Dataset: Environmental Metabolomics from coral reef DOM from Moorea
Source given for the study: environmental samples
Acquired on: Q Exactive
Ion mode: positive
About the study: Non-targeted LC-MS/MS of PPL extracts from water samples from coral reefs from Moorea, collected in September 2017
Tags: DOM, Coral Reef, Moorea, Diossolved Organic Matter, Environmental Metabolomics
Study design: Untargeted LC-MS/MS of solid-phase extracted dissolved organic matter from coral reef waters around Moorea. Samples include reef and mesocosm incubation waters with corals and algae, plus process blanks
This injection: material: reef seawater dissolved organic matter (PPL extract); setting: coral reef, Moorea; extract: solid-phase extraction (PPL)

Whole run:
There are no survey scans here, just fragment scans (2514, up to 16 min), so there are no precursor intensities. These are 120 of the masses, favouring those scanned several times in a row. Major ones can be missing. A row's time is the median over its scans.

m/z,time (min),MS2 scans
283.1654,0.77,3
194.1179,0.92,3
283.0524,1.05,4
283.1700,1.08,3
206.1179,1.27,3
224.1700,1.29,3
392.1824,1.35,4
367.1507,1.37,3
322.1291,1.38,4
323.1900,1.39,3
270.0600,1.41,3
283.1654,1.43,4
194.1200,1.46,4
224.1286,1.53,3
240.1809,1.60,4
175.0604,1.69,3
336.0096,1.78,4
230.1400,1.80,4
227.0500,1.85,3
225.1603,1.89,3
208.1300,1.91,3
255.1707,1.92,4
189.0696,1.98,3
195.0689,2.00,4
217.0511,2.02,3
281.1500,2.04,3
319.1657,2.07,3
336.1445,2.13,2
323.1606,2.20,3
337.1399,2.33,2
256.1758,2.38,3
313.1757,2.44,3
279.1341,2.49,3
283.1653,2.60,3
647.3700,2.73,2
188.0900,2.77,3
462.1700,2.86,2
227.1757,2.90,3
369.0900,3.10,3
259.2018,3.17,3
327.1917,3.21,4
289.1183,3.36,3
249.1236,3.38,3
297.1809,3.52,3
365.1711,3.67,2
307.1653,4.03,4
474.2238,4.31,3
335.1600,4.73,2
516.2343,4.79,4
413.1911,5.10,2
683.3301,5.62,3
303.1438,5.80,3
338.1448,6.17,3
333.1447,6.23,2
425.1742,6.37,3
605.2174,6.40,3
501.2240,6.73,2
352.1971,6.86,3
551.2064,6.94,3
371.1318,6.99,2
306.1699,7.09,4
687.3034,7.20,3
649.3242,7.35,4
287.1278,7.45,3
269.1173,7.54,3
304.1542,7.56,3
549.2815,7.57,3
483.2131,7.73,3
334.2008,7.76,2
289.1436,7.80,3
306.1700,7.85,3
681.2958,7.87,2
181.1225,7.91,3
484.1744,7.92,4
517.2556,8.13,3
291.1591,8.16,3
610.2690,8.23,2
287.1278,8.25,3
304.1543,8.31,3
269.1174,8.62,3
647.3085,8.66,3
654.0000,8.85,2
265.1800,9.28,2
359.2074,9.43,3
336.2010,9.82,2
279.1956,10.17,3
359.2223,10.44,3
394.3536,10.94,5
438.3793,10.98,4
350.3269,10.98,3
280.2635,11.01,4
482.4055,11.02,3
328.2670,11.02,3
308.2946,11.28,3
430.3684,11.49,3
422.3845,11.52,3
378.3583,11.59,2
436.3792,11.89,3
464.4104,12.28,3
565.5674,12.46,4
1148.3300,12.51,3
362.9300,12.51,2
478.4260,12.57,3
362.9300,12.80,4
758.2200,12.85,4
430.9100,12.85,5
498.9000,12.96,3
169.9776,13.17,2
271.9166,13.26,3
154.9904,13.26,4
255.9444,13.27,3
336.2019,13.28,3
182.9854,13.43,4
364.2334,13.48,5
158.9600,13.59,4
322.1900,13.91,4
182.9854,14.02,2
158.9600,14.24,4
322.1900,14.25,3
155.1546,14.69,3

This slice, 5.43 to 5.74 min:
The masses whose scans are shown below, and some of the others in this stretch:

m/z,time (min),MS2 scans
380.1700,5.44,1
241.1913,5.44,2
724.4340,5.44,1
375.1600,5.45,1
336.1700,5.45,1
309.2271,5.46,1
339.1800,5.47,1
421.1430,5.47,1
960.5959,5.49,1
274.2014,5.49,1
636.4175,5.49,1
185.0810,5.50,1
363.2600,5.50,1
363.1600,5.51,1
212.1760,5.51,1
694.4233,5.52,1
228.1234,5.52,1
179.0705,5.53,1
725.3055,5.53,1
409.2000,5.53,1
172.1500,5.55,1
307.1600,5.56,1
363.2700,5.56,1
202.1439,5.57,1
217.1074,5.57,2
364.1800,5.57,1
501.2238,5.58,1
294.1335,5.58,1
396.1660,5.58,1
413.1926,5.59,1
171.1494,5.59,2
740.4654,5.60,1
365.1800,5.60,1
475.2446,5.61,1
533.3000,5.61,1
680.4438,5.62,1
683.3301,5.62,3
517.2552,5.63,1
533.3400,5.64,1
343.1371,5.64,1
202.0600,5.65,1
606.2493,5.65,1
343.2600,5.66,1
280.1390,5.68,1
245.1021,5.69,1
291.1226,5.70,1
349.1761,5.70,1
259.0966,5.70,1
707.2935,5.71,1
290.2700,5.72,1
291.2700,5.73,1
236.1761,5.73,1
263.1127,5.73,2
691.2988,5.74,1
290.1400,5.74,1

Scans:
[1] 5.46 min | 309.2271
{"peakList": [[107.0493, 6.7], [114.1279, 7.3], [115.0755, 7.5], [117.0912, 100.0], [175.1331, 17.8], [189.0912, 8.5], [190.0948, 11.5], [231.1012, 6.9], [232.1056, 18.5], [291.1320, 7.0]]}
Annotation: Best ion formula, uncertain: C15H33O6+.
Structure candidates for C15H32O6 [M+H]+, most likely first:
  PPG (5), CC(O)COC(C)COC(C)COC(C)COC(C)CO: 31%
  CC(O)COC(C)COCC(C)OCC(C)OCC(C)O: 8%
  CC(O)COCC(C)OC(C)COCC(C)OC(C)CO: 4%
  other: 57%
Fragment ions:
  175.1331 C9H19O3+
  117.0912 C6H13O2+
  115.0755 C6H11O2+
  107.0493 C7H7O+

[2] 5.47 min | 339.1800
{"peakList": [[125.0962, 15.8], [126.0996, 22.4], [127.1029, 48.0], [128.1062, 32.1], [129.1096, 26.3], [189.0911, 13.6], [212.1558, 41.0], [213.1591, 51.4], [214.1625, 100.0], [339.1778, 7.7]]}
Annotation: Best ion formula, uncertain: C18H27O6+. This scan alone may not settle the call. Some main peaks are unassigned, so the spectrum may be mixed.

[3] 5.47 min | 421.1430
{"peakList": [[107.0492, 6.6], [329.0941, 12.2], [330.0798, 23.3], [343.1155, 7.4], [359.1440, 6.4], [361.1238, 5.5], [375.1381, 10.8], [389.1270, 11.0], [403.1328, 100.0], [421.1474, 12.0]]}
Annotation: Likely formula C20H24N2O6S ([M+H]+, ion C20H25N2O6S+).
Fragment ions:
  421.1474 precursor
  403.1328 C20H23N2O5S+ (H2O lost)
  375.1381 C19H23N2O4S+ (CH2O2 lost)
  359.1440 C19H23N2O3S+ (CH2O3 lost)
  330.0798 C17H16NO4S+ (C3H9NO2 lost)
  329.0941 C14H19NO6S+•
  107.0492 C7H7O+

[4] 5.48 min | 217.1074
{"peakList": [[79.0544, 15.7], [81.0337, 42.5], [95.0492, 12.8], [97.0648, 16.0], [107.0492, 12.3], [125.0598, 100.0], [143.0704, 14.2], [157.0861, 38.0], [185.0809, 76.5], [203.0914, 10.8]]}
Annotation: Likely formula C10H16O5 ([M+H]+, ion C10H17O5+).
Fragment ions:
  203.0914 C9H15O5+ (CH2 lost)
  185.0809 C9H13O4+ (CH4O lost)
  157.0861 C8H13O3+ (C2H4O2 lost)
  143.0704 C7H11O3+ (C3H6O2 lost)
  125.0598 C7H9O2+ (C3H8O3 lost)
  107.0492 C7H7O+
  97.0648 C6H9O+
  95.0492 C6H7O+
  81.0337 C5H5O+
  79.0544 C6H7+

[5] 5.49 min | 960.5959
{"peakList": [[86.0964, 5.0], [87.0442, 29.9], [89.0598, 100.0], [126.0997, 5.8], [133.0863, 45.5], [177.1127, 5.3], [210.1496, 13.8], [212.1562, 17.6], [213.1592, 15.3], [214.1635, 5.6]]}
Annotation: [M+NH4]+ of C42H86O22, probably OCCOCCOCCOCCOCCOCCOCCOCCOCCOCCOCCOCCOCCOCCOCCOCCOCCOCCOCCOCCOCCO. Class: Organooxygen compounds.
Structure candidates for C42H86O22 [M+NH4]+, most likely first:
  OCCOCCOCCOCCOCCOCCOCCOCCOCCOCCOCCOCCOCCOCCOCCOCCOCCOCCOCCOCCOCCO: 73%
  other: 27%
Fragment ions:
  212.1562 C16H20+•
  210.1496 C12H20NO2+
  177.1127 C8H17O4+
  133.0863 C6H13O3+
  89.0598 C4H9O2+
  87.0442 C4H7O2+

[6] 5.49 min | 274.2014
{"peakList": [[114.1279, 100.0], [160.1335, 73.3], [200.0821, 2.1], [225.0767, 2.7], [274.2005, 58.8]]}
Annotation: Likely formula C14H27NO4 ([M+H]+, ion C14H28NO4+). Class: Carboxylic acids and derivatives.
Fragment ions:
  274.2005 precursor
  160.1335 C8H18NO2+
  114.1279 C7H16N+

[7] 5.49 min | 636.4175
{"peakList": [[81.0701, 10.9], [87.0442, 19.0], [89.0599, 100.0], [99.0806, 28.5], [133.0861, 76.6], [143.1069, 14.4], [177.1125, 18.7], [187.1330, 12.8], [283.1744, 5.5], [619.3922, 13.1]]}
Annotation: Likely formula C28H58O14 ([M+NH4]+, ion C28H62NO14+).
Fragment ions:
  619.3922 C28H59O14+ (NH3 lost)
  283.1744 C12H27O7+
  187.1330 C10H19O3+
  177.1125 C8H17O4+
  143.1069 C8H15O2+
  133.0861 C6H13O3+
  99.0806 C6H11O+
  89.0599 C4H9O2+
  87.0442 C4H7O2+
  81.0701 C6H9+

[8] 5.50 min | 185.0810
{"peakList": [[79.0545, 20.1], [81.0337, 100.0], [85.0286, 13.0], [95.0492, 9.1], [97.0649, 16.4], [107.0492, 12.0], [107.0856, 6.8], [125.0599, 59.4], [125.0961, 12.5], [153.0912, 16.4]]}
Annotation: Composition C9H13O4+; not identified further.
Fragment ions:
  125.0599 C7H9O2+ (C2H4O2 lost)
  107.0856 C8H11+ (CH2O4 lost)
  107.0492 C7H7O+ (C2H6O3 lost)
  97.0649 C6H9O+ (C3H4O3 lost)
  95.0492 C6H7O+ (C3H6O3 lost)
  85.0286 C4H5O2+
  81.0337 C5H5O+
  79.0545 C6H7+

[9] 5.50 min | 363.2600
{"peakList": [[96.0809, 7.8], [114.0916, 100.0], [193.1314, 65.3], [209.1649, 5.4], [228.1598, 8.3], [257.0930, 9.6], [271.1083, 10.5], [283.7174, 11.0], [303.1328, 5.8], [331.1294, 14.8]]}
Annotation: By mass alone: 114.0916 C6H12NO+, 96.0809 C6H10N+.

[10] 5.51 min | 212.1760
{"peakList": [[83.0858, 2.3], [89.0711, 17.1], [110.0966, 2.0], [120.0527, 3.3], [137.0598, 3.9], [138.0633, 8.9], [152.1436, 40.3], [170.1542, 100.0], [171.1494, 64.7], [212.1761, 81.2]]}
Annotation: Composition C11H22N3O+; not identified further.
Fragment ions:
  212.1761 precursor
  171.1494 C9H19N2O+ (C2H3N lost)
  170.1542 C10H20NO+ (CH2N2 lost)
  152.1436 C10H18N+ (CH4N2O lost)
  89.0711 C3H9N2O+

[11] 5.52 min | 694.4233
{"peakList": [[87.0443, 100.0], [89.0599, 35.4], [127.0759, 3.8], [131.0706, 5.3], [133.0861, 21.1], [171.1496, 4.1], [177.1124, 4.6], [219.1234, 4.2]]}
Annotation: Likely formula C30H60O16 ([M+NH4]+, ion C30H64NO16+). Class: Organooxygen compounds.
Structure candidates for C30H60O16 [M+NH4]+, most likely first:
  CC(=O)OCCOCCOCCOCCOCCOCCOCCOCCOCCOCCOCCOCCOCCOCCO (in silico): 18%
  other: 82%
Fragment ions:
  219.1234 C10H19O5+
  177.1124 C8H17O4+
  133.0861 C6H13O3+
  131.0706 C6H11O3+
  89.0599 C4H9O2+
  87.0443 C4H7O2+

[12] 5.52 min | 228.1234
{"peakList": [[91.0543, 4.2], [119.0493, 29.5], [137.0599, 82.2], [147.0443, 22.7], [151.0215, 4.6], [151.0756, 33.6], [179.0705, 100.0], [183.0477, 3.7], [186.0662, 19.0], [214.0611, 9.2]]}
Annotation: Likely formula C11H14O4 ([M+NH4]+, ion C11H18NO4+).
Fragment ions:
  179.0705 C10H11O3+
  151.0756 C9H11O2+ (C2H7NO2 lost)
  147.0443 C9H7O2+
  137.0599 C8H9O2+ (C3H9NO2 lost)
  119.0493 C8H7O+
  91.0543 C7H7+

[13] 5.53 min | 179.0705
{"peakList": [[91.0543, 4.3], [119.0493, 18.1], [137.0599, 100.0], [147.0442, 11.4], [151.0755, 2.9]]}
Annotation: Composition C10H11O3+; not identified further.
Fragment ions:
  147.0442 C9H7O2+ (CH4O lost)
  137.0599 C8H9O2+ (C2H2O lost)
  119.0493 C8H7O+ (C2H4O2 lost)
  91.0543 C7H7+ (C3H4O3 lost)

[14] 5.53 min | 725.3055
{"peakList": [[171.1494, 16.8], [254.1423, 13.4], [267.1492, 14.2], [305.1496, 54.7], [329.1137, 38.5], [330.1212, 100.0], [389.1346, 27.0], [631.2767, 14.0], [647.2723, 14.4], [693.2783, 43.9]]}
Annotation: Precursor loses CH4O to 693.2783. By mass alone: 171.1494 C9H19N2O+.

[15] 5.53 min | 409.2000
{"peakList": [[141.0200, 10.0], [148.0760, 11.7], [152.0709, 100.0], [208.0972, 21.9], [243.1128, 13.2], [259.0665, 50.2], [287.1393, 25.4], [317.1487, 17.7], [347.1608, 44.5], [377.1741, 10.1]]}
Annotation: Precursor loses CH4O to 377.1741. By mass alone: 152.0709 C8H10NO2+.

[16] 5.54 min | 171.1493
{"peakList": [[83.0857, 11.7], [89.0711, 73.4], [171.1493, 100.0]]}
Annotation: Likely formula C9H18N2O ([M+H]+, ion C9H19N2O+).
Structure candidates for C9H18N2O [M+H]+, most likely first:
  2-amino-N-cyclohexylpropanamide, CC(N)C(=O)NC1CCCCC1: 8%
  2-(methylamino)-N-(1-methylcyclopentyl)acetamide, CNCC(=O)NC1(C)CCCC1: 4%
  1-Cyclohexyl-3-ethylurea, CCNC(=O)NC1CCCCC1: 4%
  other: 84%
Fragment ions:
  171.1493 precursor
  89.0711 C3H9N2O+ (C6H10 lost)
  83.0857 C6H11+ (C3H8N2O lost)

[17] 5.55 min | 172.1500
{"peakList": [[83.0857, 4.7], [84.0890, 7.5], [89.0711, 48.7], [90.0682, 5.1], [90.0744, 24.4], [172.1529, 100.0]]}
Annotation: No confident match or formula.

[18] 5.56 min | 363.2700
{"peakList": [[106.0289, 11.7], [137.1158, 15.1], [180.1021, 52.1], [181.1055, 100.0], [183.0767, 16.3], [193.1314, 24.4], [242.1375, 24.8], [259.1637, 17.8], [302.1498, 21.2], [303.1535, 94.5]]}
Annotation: No annotation.

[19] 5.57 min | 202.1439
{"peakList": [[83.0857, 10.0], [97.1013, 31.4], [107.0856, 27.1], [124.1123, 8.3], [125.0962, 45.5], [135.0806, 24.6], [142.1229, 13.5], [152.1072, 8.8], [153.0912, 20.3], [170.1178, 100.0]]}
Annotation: Likely formula C10H19NO3 ([M+H]+, ion C10H20NO3+). Class: Fatty Acyls.
Structure candidates for C10H19NO3 [M+H]+, most likely first:
  methyl 9-amino-9-oxononanoate, COC(=O)CCCCCCCC(N)=O: 42%
  10-amino-10-oxodecanoic acid, NC(=O)CCCCCCCCC(=O)O: 3%
  8-amino-3,6-dimethyl-8-oxooctanoic acid, CC(CCC(C)CC(=O)O)CC(N)=O: 3%
  other: 52%
Fragment ions:
  170.1178 C9H16NO2+ (CH4O lost)
  153.0912 C9H13O2+
  152.1072 C9H14NO+
  142.1229 C8H16NO+ (C2H4O2 lost)
  135.0806 C9H11O+
  125.0962 C8H13O+ (C2H7NO2 lost)
  124.1123 C8H14N+ (C2H6O3 lost)
  107.0856 C8H11+
  97.1013 C7H13+
  83.0857 C6H11+

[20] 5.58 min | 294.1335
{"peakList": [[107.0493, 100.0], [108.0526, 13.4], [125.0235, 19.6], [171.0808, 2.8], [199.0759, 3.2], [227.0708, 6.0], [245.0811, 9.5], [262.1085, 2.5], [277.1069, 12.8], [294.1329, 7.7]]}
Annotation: Composition C15H20NO5+; not identified further.
Fragment ions:
  294.1329 precursor
  277.1069 C15H17O5+ (NH3 lost)
  245.0811 C14H13O4+
  227.0708 C14H11O3+
  125.0235 C6H5O3+
  107.0493 C7H7O+

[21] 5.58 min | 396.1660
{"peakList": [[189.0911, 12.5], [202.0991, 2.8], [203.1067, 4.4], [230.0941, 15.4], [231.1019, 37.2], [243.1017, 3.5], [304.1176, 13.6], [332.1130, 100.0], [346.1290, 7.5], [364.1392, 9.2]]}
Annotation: Composition C19H26NO8+; not identified further.
Fragment ions:
  364.1392 C18H22NO7+ (CH4O lost)
  346.1290 C18H20NO6+
  332.1130 C17H18NO6+
  304.1176 C16H18NO5+ (C3H8O3 lost)
  231.1019 C14H15O3+
  230.0941 C14H14O3+•
  203.1067 C13H15O2+
  189.0911 C12H13O2+

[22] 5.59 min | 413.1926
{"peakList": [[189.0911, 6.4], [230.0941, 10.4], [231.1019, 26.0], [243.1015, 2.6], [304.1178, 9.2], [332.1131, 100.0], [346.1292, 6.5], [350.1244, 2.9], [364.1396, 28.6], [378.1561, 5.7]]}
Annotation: Likely formula C19H25NO8 ([M+NH4]+, ion C19H29N2O8+).
Fragment ions:
  378.1561 C19H24NO7+ (H2O + NH3 lost)
  364.1396 C18H22NO7+
  346.1292 C18H20NO6+
  332.1131 C17H18NO6+
  304.1178 C16H18NO5+
  231.1019 C14H15O3+
  230.0941 C14H14O3+•
  189.0911 C12H13O2+

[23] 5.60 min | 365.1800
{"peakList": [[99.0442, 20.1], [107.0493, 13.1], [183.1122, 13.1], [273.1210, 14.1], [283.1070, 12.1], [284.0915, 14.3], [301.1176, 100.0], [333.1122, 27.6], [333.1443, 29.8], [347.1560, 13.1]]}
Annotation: By mass alone: 107.0493 C7H7O+, 99.0442 C5H7O2+.

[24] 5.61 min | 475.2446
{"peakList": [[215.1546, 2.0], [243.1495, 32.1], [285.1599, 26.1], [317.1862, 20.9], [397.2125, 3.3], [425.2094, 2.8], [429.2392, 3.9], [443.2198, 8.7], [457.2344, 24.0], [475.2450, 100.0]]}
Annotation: Likely formula C25H34N2O7 ([M+H]+, ion C25H35N2O7+).
Fragment ions:
  475.2450 precursor
  457.2344 C25H33N2O6+ (H2O lost)
  443.2198 C24H31N2O6+ (CH4O lost)
  429.2392 C24H33N2O5+ (CH2O2 lost)
  425.2094 C24H29N2O5+
  397.2125 C23H29N2O4+ (C2H6O3 lost)
  317.1862 C18H25N2O3+
  285.1599 C17H21N2O2+
  243.1495 C15H19N2O+
  215.1546 C14H19N2+

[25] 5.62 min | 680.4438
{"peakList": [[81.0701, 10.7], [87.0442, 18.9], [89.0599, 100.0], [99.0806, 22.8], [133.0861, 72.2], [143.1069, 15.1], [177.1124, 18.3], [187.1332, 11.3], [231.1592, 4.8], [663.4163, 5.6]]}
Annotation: Likely formula C30H62O15 ([M+NH4]+, ion C30H66NO15+).
Structure candidates for C30H62O15 [M+NH4]+, most likely first:
  CCC(COCCOCCOCCOCCO)(COCCOCCOCCOCCO)COCCOCCOCCOCCO (in silico): 10%
  OCCOCCOCCOCCOCCOCCOCCCCOCCOCCOCCOCCOCCOCCOCCO: 4%
  other: 86%
Fragment ions:
  663.4163 C30H63O15+ (NH3 lost)
  231.1592 C12H23O4+
  187.1332 C10H19O3+
  177.1124 C8H17O4+
  143.1069 C8H15O2+
  133.0861 C6H13O3+
  99.0806 C6H11O+
  89.0599 C4H9O2+
  87.0442 C4H7O2+
  81.0701 C6H9+

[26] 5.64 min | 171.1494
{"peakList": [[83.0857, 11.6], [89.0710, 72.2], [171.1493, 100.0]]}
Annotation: Likely formula C9H18N2O ([M+H]+, ion C9H19N2O+).
Fragment ions:
  171.1493 precursor
  89.0710 C3H9N2O+ (C6H10 lost)
  83.0857 C6H11+ (C3H8N2O lost)

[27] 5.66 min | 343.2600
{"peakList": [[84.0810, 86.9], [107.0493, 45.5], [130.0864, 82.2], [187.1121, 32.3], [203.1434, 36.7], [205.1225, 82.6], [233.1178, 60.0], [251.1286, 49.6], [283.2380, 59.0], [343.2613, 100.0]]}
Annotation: Ranked ion formulas (unconfirmed): C18H35N2O4+, score 0.09. Precursor loses C2H4O2 to 283.2380. By mass alone: 130.0864 C6H12NO2+, 107.0493 C7H7O+, 84.0810 C5H10N+. Often a marker: 84.0810 (lysine or pipecolate immonium); isomers are possible.

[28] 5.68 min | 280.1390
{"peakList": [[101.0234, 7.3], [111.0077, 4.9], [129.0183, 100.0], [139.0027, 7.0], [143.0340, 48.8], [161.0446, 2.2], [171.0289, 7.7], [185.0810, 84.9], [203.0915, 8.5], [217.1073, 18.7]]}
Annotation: Likely formula C11H18O7 ([M+NH4]+, ion C11H22NO7+). Class: Carboxylic acids and derivatives.
Structure candidates for C11H18O7 [M+NH4]+, most likely first:
  CCCCOC(=O)CC(O)(CC(=O)OC)C(=O)O (in silico): 7%
  CCCCOC(=O)CC(O)(CC(=O)O)C(=O)OC (in silico): 6%
  other: 87%
Fragment ions:
  217.1073 C10H17O5+ (CH5NO2 lost)
  203.0915 C9H15O5+ (C2H7NO2 lost)
  185.0810 C9H13O4+
  143.0340 C6H7O4+
  129.0183 C5H5O4+
  111.0077 C5H3O3+
  101.0234 C4H5O3+

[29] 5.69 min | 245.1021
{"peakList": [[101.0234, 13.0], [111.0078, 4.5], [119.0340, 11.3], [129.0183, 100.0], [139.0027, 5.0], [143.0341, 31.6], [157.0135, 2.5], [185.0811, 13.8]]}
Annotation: Composition C11H17O6+; not identified further.
Fragment ions:
  185.0811 C9H13O4+ (C2H4O2 lost)
  143.0341 C6H7O4+
  129.0183 C5H5O4+
  119.0340 C4H7O4+
  111.0078 C5H3O3+
  101.0234 C4H5O3+

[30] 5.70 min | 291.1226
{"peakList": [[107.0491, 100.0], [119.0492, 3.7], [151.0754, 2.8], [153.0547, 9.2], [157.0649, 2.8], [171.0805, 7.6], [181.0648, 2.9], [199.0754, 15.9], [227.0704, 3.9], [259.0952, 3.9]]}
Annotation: Likely formula C16H18O5 ([M+H]+, ion C16H19O5+).
Fragment ions:
  199.0754 C13H11O2+ (C3H8O3 lost)
  171.0805 C12H11O+
  153.0547 C8H9O3+
  107.0491 C7H7O+

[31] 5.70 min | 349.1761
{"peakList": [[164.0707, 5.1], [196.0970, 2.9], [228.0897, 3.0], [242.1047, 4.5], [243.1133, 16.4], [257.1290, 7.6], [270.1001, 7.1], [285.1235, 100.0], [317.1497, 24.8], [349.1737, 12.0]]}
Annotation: Likely formula C18H24N2O5 ([M+H]+, ion C18H25N2O5+).
Fragment ions:
  349.1737 precursor
  317.1497 C17H21N2O4+ (CH4O lost)
  285.1235 C16H17N2O3+
  257.1290 C15H17N2O2+ (C3H8O3 lost)
  243.1133 C14H15N2O2+
  164.0707 C9H10NO2+

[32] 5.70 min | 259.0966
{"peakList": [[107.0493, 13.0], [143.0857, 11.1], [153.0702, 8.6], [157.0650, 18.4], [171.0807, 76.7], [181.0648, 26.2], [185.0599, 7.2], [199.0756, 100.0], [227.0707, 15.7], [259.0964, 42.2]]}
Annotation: Composition C15H15O4+; not identified further.
Fragment ions:
  259.0964 precursor
  227.0707 C14H11O3+ (CH4O lost)
  199.0756 C13H11O2+ (C2H4O2 lost)
  185.0599 C12H9O2+ (C3H6O2 lost)
  181.0648 C13H9O+ (C2H6O3 lost)
  171.0807 C12H11O+ (C3H4O3 lost)
  157.0650 C11H9O+
  153.0702 C12H9+
  143.0857 C11H11+
  107.0493 C7H7O+

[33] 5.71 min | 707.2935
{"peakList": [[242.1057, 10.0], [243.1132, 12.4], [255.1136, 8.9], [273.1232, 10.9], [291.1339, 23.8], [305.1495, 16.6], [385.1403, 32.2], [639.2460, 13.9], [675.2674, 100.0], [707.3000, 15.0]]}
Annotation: Ranked ion formulas (unconfirmed): C37H47N4O6S2+, score 0.46. Precursor loses CH4O to 675.2674.

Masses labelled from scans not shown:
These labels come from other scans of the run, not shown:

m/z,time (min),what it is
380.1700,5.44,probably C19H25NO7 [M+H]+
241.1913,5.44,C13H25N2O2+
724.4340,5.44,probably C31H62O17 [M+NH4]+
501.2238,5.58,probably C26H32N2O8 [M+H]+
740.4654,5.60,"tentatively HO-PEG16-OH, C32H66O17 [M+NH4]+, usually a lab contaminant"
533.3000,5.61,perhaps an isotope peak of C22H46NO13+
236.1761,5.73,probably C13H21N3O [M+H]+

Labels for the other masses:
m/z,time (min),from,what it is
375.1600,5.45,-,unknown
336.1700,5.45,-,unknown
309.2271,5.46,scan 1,tentatively C15H33O6+
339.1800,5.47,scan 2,tentatively C18H27O6+ (the spectrum may be mixed)
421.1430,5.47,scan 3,probably C20H24N2O6S [M+H]+
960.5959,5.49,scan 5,"likely OCCOCCOCCOCCOCCOCCOCCOCCOCCOCCOCCOCCOCCOCCOCCOCCOCCOCCOCCOCCOCCO, C42H86O22 [M+NH4]+, usually a lab contaminant"
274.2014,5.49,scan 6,probably C14H27NO4 [M+H]+
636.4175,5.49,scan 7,probably C28H58O14 [M+NH4]+
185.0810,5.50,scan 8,C9H13O4+
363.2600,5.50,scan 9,unknown
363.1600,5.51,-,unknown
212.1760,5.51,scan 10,C11H22N3O+
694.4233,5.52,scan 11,probably C30H60O16 [M+NH4]+
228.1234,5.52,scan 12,probably C11H14O4 [M+NH4]+
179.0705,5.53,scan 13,C10H11O3+
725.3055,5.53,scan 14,unknown
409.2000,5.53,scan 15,unknown
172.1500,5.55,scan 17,unknown
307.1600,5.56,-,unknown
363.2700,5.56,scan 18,unknown
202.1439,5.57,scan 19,probably C10H19NO3 [M+H]+
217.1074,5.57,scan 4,probably C10H16O5 [M+H]+
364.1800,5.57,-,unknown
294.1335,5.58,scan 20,C15H20NO5+
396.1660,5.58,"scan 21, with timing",probably [M+H]+ of the molecule that gives 413.1926 (C19H25NO8)
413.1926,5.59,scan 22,probably C19H25NO8 [M+NH4]+
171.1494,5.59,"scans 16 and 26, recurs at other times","probably C9H18N2O [M+H]+ (perhaps background, or a peak's tail)"
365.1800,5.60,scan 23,unknown
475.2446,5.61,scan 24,probably C25H34N2O7 [M+H]+
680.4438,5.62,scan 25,probably C30H62O15 [M+NH4]+
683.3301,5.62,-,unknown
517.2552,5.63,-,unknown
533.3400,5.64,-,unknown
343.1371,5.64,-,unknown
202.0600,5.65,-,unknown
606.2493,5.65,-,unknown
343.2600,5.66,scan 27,unknown
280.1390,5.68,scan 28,probably C11H18O7 [M+NH4]+
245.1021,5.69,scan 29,C11H17O6+
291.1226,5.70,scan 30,probably C16H18O5 [M+H]+
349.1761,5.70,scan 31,probably C18H24N2O5 [M+H]+
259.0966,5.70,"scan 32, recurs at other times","C15H15O4+ (perhaps background, or a peak's tail)"
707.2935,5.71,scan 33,unknown
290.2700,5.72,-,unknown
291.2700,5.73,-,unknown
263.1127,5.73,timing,probably [M+H]+ of the molecule that gives 280.1390 (C11H18O7)
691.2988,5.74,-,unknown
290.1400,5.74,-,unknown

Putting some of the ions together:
- At 5.59 min, 2 masses probably come from one molecule, C19H25NO8: 413.1926 [M+NH4]+ and 396.1660 [M+H]+.
- At 5.68 min, 2 masses probably come from one molecule, C11H18O7: 280.1390 [M+NH4]+ and 263.1127 [M+H]+.